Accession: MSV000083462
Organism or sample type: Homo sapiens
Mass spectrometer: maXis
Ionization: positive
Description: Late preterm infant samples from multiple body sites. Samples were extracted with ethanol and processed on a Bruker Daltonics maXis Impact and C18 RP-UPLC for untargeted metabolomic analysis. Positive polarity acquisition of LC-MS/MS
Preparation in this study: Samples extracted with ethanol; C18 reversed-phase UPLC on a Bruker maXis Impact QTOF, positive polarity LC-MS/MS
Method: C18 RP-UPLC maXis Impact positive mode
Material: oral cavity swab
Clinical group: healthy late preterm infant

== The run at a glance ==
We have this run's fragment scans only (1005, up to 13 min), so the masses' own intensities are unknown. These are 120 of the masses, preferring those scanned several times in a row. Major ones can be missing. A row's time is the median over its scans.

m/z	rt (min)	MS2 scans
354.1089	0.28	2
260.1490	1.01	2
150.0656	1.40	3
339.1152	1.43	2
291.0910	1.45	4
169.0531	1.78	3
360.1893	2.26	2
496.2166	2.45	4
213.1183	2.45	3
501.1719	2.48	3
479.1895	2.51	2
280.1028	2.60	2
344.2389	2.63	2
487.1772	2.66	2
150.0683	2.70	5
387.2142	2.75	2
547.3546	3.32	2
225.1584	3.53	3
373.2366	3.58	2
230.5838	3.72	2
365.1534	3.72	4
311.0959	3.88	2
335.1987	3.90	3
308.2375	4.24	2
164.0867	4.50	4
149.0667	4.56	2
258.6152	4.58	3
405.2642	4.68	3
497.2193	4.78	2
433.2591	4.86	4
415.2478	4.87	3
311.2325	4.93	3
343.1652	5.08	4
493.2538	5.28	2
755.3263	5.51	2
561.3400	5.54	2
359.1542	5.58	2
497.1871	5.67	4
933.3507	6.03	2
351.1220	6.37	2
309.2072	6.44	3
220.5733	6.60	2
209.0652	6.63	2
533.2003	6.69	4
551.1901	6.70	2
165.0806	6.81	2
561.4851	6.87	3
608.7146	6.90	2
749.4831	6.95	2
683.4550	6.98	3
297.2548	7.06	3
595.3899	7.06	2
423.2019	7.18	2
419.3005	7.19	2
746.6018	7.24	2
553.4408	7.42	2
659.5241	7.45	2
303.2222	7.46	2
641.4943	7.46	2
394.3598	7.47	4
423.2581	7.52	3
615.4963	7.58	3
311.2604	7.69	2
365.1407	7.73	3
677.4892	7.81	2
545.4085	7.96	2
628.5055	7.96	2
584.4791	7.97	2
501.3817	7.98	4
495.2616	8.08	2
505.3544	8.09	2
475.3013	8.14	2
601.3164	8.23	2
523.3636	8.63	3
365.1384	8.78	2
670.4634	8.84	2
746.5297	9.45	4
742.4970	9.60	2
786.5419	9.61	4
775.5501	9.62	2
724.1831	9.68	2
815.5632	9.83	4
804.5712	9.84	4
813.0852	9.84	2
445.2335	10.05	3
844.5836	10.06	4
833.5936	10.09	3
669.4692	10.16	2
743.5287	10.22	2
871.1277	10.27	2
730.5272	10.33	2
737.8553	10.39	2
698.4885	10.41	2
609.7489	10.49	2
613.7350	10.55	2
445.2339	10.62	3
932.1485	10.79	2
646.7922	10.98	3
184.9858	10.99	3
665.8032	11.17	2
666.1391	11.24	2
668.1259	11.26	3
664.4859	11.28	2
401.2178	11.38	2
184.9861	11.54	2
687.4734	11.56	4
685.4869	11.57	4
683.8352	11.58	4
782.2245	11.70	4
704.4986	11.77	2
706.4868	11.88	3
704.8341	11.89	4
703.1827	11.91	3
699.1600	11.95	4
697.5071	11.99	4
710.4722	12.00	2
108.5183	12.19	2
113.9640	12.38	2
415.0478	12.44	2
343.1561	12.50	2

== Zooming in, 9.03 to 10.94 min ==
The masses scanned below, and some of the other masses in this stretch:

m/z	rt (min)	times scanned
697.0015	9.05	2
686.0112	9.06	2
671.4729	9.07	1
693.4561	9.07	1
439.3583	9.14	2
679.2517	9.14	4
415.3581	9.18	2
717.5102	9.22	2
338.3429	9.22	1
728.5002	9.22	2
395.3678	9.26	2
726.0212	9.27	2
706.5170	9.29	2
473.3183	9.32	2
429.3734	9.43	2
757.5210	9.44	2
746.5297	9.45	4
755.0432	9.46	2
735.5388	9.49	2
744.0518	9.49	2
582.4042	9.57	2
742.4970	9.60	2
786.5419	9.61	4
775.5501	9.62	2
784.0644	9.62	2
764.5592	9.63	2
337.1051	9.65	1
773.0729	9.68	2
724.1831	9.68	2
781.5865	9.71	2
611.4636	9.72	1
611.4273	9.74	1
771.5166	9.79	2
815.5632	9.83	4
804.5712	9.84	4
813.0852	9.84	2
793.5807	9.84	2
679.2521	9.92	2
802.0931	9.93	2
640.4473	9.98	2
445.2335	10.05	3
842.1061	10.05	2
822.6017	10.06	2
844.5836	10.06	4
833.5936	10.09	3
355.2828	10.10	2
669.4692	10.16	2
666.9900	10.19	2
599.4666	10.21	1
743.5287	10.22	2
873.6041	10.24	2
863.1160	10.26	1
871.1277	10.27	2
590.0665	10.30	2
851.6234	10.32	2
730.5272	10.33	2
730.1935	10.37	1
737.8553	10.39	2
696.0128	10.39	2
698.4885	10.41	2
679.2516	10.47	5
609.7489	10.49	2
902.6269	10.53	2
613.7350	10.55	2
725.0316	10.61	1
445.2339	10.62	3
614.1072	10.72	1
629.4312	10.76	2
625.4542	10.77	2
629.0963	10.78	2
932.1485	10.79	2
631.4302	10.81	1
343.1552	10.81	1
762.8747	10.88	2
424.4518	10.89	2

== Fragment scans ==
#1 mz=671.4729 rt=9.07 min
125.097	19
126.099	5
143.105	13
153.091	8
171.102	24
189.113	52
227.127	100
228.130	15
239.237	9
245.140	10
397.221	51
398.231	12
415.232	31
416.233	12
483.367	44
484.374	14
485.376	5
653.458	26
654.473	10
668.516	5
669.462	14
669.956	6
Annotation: Ion formula probably C37H67O10+.
Assigned peaks: 653.458 = C37H65O9+ (loss of H2O); 483.367 = C28H51O6+; 415.232 = C21H35O8+; 397.221 = C21H33O7+; 245.140 = C12H21O5+; 239.237 = C16H31O+; 227.127 = C12H19O4+; 189.113 = C9H17O4+; 171.102 = C9H15O3+; 153.091 = C9H13O2+; 143.105 = C8H15O2+; 125.097 = C8H13O+

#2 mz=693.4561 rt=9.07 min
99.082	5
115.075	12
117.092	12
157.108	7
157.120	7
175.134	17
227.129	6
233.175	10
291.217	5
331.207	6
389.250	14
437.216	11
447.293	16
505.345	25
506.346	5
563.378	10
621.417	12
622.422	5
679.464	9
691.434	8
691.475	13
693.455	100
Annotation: Ion formula probably C37H66NaO10+. This scan alone may not settle the call.
Assigned peaks: 693.455 = C37H66NaO10+ precursor; 437.216 = C21H34NaO8+; 291.217 = C15H31O5+; 233.175 = C12H25O4+; 227.129 = C12H19O4+; 175.134 = C9H19O3+; 117.092 = C6H13O2+; 115.075 = C6H11O2+; 99.082 = C6H11O+

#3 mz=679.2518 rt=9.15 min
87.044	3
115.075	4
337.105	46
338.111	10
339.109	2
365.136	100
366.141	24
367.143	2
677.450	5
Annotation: Ranked ion formulas (unconfirmed): C40H39O10+ 0.19. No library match.

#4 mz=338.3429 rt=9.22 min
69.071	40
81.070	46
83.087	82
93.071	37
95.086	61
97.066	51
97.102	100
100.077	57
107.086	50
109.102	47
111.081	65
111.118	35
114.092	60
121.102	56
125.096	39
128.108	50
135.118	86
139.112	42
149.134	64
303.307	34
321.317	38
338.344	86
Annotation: Ion C22H44NO+, likely [M+H]+ of C22H43NO; structure open. Class: Fatty Acyls.
Assigned peaks: 338.344 = C22H44NO+ precursor; 321.317 = C22H41O+ (loss of NH3); 303.307 = C22H39+ (loss of H2O + NH3); 149.134 = C11H17+; 139.112 = C9H15O+; 135.118 = C10H15+; 128.108 = C7H14NO+; 125.096 = C8H13O+; 121.102 = C9H13+; 114.092 = C6H12NO+; 111.118 = C8H15+; 111.081 = C7H11O+; 109.102 = C8H13+; 107.086 = C8H11+; 100.077 = C5H10NO+; 97.102 = C7H13+; 97.066 = C6H9O+; 95.086 = C7H11+; 93.071 = C7H9+; 83.087 = C6H11+; 81.070 = C6H9+; 69.071 = C5H9+

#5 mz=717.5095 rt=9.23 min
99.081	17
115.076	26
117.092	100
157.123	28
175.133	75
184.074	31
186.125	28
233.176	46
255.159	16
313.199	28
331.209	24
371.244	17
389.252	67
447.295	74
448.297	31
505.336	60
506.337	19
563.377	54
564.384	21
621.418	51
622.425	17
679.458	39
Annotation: Ranked ion formulas (unconfirmed): C39H74O9P+ 0.31; C46H69O6+ 0.10. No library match.

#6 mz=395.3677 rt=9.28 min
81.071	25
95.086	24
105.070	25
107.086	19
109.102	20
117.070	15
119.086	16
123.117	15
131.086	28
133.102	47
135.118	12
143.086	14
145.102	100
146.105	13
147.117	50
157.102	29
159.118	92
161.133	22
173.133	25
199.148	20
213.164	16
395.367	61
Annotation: Ion formula probably C29H47+. Class: Steroids and steroid derivatives.
Assigned peaks: 395.367 = C29H47+ precursor; 213.164 = C16H21+; 199.148 = C15H19+; 173.133 = C13H17+; 161.133 = C12H17+; 159.118 = C12H15+; 157.102 = C12H13+; 147.117 = C11H15+; 145.102 = C11H13+; 143.086 = C11H11+; 135.118 = C10H15+; 133.102 = C10H13+; 131.086 = C10H11+; 123.117 = C9H15+; 119.086 = C9H11+; 117.070 = C9H9+; 109.102 = C8H13+; 107.086 = C8H11+; 105.070 = C8H9+; 95.086 = C7H11+; 81.071 = C6H9+
Ranked candidates: Ikshusterol, CCC(CCC(C)C1CCC2C3C(O)C=C4CC(O)CCC4(C)C3CCC12C)C(C)C as [M+H-2H2O]+, p=0.19; Stigmast-4-ene-3,6-diol, CCC(CCC(C)C1CCC2C3CC(O)C4=CC(O)CCC4(C)C3CCC12C)C(C)C as [M+H-2H2O]+, p=0.04; CCC(CCC(C)C1CCC2C3C=CC4=CC=CCC4(C)C3CCC12C)C(C)C as [M+H]+, p=0.04; something else, p=0.73

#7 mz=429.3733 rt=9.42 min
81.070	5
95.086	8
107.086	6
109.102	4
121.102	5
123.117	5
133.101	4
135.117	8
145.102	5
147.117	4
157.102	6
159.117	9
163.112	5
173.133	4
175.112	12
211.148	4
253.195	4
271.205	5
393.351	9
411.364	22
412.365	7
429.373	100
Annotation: Tentatively CCC(CCC(C)C1CCC2C3C(=O)C=C4CC(O)CCC4(C)C3CCC12C)C(C)C or a related isomer (C29H48O2, [M+H]+). Class: Steroids and steroid derivatives.
Assigned peaks: 429.373 = C29H49O2+ precursor; 411.364 = C29H47O+ (loss of H2O); 393.351 = C29H45+ (loss of 2 H2O); 271.205 = C19H27O+; 211.148 = C16H19+; 175.112 = C12H15O+; 173.133 = C13H17+; 163.112 = C11H15O+; 159.117 = C12H15+; 157.102 = C12H13+; 147.117 = C11H15+; 145.102 = C11H13+; 135.117 = C10H15+; 133.101 = C10H13+; 123.117 = C9H15+; 121.102 = C9H13+; 109.102 = C8H13+; 107.086 = C8H11+; 95.086 = C7H11+; 81.070 = C6H9+
Ranked candidates for C29H48O2 [M+H]+: CCC(CCC(C)C1CCC2C3C(=O)C=C4CC(O)CCC4(C)C3CCC12C)C(C)C, p=0.24; 6alpha-hydroxystigmast-4-en-3-one, CCC(CCC(C)C1CCC2C3CC(O)C4=CC(=O)CCC4(C)C3CCC12C)C(C)C, p=0.10; CCC(CCC(C)C1CCC2C3C(C=O)=C4CC(O)CCC4(C)C3CCC12C)C(C)C, p=0.05; something else, p=0.61

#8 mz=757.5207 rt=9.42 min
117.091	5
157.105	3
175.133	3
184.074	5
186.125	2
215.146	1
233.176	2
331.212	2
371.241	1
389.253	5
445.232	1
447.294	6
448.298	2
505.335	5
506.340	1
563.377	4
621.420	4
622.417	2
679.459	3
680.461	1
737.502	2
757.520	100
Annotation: Ion formula probably C42H75N2NaO6P+. Another ion of the same compound would help confirm this.
Assigned peaks: 757.520 = C42H75N2NaO6P+ precursor; 186.125 = C11H17NNa+; 175.133 = C9H19O3+; 117.091 = C6H13O2+

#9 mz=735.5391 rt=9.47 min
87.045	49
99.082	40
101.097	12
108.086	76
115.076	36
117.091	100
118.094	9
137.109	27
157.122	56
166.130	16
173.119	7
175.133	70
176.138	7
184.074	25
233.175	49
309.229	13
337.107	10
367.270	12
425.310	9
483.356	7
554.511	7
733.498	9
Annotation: Ion formula probably C42H76N2O6P+. This scan alone may not settle the call.
Assigned peaks: 367.270 = C17H40N2O4P+; 175.133 = C9H19O3+; 157.122 = C9H17O2+; 117.091 = C6H13O2+; 115.076 = C6H11O2+; 101.097 = C6H13O+; 99.082 = C6H11O+; 87.045 = C4H7O2+

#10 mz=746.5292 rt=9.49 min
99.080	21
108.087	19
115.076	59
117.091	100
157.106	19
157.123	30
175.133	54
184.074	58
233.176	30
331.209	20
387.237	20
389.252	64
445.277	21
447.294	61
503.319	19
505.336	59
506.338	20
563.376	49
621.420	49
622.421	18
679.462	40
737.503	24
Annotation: Ranked ion formulas (unconfirmed): C40H77NO9P+ 0.16. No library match.

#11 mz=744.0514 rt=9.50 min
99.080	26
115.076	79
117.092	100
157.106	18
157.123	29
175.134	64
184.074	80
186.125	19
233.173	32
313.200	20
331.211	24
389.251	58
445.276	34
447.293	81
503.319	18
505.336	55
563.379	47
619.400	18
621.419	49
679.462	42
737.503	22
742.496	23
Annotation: No formula scored well. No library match.

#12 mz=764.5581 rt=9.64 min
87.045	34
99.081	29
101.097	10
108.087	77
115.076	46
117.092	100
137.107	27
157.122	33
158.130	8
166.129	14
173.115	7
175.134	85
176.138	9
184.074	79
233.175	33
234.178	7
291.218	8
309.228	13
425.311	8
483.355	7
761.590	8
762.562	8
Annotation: Level 3: PC O-36:6 | C44H78NO7P | [M+H]+.
Assigned peaks: 425.311 = C28H41O3+; 233.175 = C12H25O4+; 184.074 = C5H15NO4P+; 175.134 = C9H19O3+; 157.122 = C9H17O2+; 117.092 = C6H13O2+; 115.076 = C6H11O2+; 101.097 = C6H13O+; 99.081 = C6H11O+; 87.045 = C4H7O2+

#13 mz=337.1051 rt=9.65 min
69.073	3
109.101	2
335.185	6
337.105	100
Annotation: Ion formula probably C18H18NaO5+. This scan alone may not settle the call.

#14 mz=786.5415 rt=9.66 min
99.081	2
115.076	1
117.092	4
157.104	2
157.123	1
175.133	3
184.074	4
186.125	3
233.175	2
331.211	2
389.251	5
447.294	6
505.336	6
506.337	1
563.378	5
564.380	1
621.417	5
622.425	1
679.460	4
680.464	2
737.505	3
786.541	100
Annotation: Appears at about the same time as scan 12, and the two masses fit one molecule, C44H78NO7P, as [M+H]+ there and [M+Na]+ here. That would make the ion C44H78NNaO7P+.

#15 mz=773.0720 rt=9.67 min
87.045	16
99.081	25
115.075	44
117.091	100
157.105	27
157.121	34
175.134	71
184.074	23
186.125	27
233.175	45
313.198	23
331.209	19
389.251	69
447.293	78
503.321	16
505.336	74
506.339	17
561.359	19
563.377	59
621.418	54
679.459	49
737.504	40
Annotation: Small ions: 87.045 C4H7O2+. No formula scored well. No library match.

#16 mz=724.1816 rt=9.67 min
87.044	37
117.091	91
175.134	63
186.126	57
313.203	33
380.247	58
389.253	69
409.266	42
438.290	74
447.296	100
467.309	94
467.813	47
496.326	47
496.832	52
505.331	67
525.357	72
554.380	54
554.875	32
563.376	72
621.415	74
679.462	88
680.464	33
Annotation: Small ions: 87.044 C4H7O2+. No formula scored well. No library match.

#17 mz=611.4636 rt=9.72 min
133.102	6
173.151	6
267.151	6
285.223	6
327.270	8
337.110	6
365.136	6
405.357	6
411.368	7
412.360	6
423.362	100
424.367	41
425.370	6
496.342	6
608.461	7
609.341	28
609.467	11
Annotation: Ion C39H63O5+, likely [M+H]+ of C39H62O5; structure open. Class: Prenol lipids.
Assigned peaks: 423.362 = C30H47O+; 411.368 = C29H47O+; 405.357 = C23H49O5+; 327.270 = C23H35O+; 285.223 = C20H29O+; 133.102 = C10H13+

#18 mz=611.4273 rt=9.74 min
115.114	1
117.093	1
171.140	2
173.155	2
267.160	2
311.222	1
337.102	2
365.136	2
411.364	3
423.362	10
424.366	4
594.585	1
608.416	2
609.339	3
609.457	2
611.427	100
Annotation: Ranked ion formulas (unconfirmed): C38H59O6+ 0.10. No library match.

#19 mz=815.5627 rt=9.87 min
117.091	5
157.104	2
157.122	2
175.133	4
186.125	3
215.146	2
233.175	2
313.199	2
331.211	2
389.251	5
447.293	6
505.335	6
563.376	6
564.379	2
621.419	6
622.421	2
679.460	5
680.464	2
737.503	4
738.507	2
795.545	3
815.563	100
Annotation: Ion formula probably C46H81NaO8P+. Another ion of the same compound would help confirm this.

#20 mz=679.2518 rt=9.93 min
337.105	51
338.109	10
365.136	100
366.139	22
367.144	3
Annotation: Ranked ion formulas (unconfirmed): C40H39O10+ 0.13. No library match.

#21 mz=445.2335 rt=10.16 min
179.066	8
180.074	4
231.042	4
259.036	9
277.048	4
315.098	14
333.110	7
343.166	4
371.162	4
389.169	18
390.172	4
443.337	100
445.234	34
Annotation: Ion formula probably C20H39NaO7P+. Much of the strong signal is not assigned to this ion.

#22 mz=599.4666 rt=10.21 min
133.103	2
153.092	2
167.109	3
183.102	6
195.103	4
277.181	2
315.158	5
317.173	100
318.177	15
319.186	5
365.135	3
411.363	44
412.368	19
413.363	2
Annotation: Ion formula probably C38H63O5+.
Assigned peaks: 411.363 = C29H47O+; 317.173 = C19H25O4+; 315.158 = C19H23O4+; 183.102 = C10H15O3+
Ranked candidates for C38H62O5 [M+H]+: CCC(CCC(C)C1CCC2C3C(=O)C=C4CC(OC(=O)CCCCCCCC(=O)O)CCC4(C)C3CCC12C)C(C)C (in silico), p=0.15; something else, p=0.85

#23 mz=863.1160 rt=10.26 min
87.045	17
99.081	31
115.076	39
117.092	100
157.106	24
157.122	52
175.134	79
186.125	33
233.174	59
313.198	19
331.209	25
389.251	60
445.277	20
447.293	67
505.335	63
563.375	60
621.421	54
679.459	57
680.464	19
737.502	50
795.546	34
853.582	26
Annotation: Small ions: 87.045 C4H7O2+. No formula scored well. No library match.

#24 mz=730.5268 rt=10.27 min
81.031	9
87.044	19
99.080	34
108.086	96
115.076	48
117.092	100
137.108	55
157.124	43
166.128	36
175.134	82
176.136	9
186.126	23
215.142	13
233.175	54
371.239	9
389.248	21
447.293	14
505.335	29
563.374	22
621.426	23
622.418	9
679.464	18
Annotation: Small ions: 87.044 C4H7O2+. No formula scored well. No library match.

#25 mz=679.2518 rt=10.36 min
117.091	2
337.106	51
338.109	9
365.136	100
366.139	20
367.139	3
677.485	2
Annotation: Ranked ion formulas (unconfirmed): C40H39O10+ 0.13. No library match.

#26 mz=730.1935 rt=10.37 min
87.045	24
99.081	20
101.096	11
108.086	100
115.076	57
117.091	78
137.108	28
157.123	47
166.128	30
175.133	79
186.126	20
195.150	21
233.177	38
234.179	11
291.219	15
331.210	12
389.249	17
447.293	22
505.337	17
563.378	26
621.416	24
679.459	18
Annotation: Small ions: 137.108 C8H13N2+, 87.045 C4H7O2+. No formula scored well. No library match.

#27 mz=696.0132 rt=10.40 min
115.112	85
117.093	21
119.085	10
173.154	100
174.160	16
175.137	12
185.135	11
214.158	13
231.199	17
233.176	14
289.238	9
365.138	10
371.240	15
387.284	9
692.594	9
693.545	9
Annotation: Small ions: 174.160 C8H20N3O+, 117.093 C6H13O2+. No formula scored well. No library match.

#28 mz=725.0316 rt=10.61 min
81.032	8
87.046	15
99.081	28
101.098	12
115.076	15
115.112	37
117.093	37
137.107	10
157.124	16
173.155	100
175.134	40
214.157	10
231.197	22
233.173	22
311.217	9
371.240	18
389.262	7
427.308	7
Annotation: Small ions: 101.098 C6H13O+, 87.046 C4H7O2+. No formula scored well. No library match.

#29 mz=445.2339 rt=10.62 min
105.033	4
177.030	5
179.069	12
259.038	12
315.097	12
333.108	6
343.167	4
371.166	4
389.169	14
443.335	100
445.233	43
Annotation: Ion formula probably C20H39NaO7P+. Much of the strong signal is not assigned to this ion.

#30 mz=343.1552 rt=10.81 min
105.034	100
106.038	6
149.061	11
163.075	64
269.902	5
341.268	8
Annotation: [M+H]+ of C20H22O5; best candidate, uncertain: Di(propylene glycol) dibenzoate, CC(COCC(C)OC(=O)c1ccccc1)OC(=O)c1ccccc1. Class: Benzene and substituted derivatives.
Assigned peaks: 163.075 = C10H11O2+; 149.061 = C9H9O2+; 105.034 = C7H5O+
Ranked candidates for C20H22O5 [M+H]+: Di(propylene glycol) dibenzoate, CC(COCC(C)OC(=O)c1ccccc1)OC(=O)c1ccccc1, p=0.59; 2-(2-benzoyloxypropoxy)propyl benzoate, CC(COC(=O)c1ccccc1)OCC(C)OC(=O)c1ccccc1, p=0.11; 3-(3-benzoyloxypropoxy)propyl benzoate, O=C(OCCCOCCCOC(=O)c1ccccc1)c1ccccc1, p=0.10; 2-(1-benzoyloxypropan-2-yloxy)propyl benzoate, CC(COC(=O)c1ccccc1)OC(C)COC(=O)c1ccccc1, p=0.09; something else, p=0.11

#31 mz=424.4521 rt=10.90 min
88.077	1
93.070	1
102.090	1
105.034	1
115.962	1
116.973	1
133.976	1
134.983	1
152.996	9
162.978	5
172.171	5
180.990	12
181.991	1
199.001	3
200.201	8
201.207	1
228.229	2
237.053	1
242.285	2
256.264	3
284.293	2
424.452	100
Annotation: Ion formula C28H58NO+; adduct and structure open. This scan alone may not settle the call.

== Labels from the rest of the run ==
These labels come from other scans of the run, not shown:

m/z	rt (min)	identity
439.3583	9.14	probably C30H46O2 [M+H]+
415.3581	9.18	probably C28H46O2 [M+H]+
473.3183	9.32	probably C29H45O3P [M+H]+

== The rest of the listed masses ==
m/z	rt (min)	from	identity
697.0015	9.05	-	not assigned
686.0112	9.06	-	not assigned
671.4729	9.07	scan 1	tentatively C37H67O10+
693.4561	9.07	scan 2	tentatively C37H66NaO10+
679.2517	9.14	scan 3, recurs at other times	not assigned (perhaps background, or a peak's tail)
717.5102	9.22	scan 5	not assigned
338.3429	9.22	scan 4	probably C22H43NO [M+H]+
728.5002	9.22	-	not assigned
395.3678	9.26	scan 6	tentatively C29H47+
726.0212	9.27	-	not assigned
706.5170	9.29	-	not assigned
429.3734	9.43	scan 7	tentatively CCC(CCC(C)C1CCC2C3C(=O)C=C4CC(O)CCC4(C)C3CCC12C)C(C)C or an isomer, C29H48O2 [M+H]+
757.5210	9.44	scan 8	tentatively C42H75N2NaO6P+
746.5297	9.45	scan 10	not assigned
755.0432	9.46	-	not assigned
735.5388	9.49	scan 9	tentatively C42H76N2O6P+
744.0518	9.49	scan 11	not assigned
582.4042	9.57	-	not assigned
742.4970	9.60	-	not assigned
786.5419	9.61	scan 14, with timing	probably [M+Na]+ of the molecule that gives 764.5592 (PC O-36:6)
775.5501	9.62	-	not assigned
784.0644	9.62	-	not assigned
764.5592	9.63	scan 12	PC O-36:6, C44H78NO7P [M+H]+
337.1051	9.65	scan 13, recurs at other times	tentatively C18H18NaO5+ (perhaps background, or a peak's tail)
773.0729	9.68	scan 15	not assigned
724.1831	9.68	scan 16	not assigned
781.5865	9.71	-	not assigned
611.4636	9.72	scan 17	probably C39H62O5 [M+H]+
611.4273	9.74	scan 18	not assigned
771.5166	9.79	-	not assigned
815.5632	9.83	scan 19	tentatively C46H81NaO8P+
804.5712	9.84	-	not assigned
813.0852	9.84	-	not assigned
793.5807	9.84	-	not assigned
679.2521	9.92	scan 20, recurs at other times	not assigned (perhaps background, or a peak's tail)
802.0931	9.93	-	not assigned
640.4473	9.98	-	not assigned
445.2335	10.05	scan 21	tentatively C20H39NaO7P+ (the spectrum may be mixed)
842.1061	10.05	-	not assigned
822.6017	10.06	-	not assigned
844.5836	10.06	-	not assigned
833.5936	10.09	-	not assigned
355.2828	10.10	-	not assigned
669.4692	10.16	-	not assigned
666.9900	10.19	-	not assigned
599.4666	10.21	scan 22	tentatively C38H63O5+
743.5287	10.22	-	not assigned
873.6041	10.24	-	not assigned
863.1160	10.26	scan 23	not assigned
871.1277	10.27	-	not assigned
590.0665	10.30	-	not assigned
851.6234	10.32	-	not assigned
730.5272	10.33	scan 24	not assigned
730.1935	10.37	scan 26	not assigned
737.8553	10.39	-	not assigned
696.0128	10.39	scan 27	not assigned
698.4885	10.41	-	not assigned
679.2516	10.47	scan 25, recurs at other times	not assigned (perhaps background, or a peak's tail)
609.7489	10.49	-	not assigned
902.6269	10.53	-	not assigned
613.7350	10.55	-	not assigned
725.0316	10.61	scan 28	not assigned
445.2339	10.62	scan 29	tentatively C20H39NaO7P+ (the spectrum may be mixed)
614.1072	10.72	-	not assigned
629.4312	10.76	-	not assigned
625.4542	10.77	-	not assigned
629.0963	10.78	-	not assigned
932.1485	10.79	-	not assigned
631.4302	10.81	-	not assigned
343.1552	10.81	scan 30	tentatively Di(propylene glycol) dibenzoate, C20H22O5 [M+H]+, usually a lab contaminant
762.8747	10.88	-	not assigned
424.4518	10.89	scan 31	probably C28H58NO+

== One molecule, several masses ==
- At 9.63 min, 2 masses probably come from one molecule, PC O-36:6 (C44H78NO7P): 764.5592 [M+H]+ and 786.5419 [M+Na]+.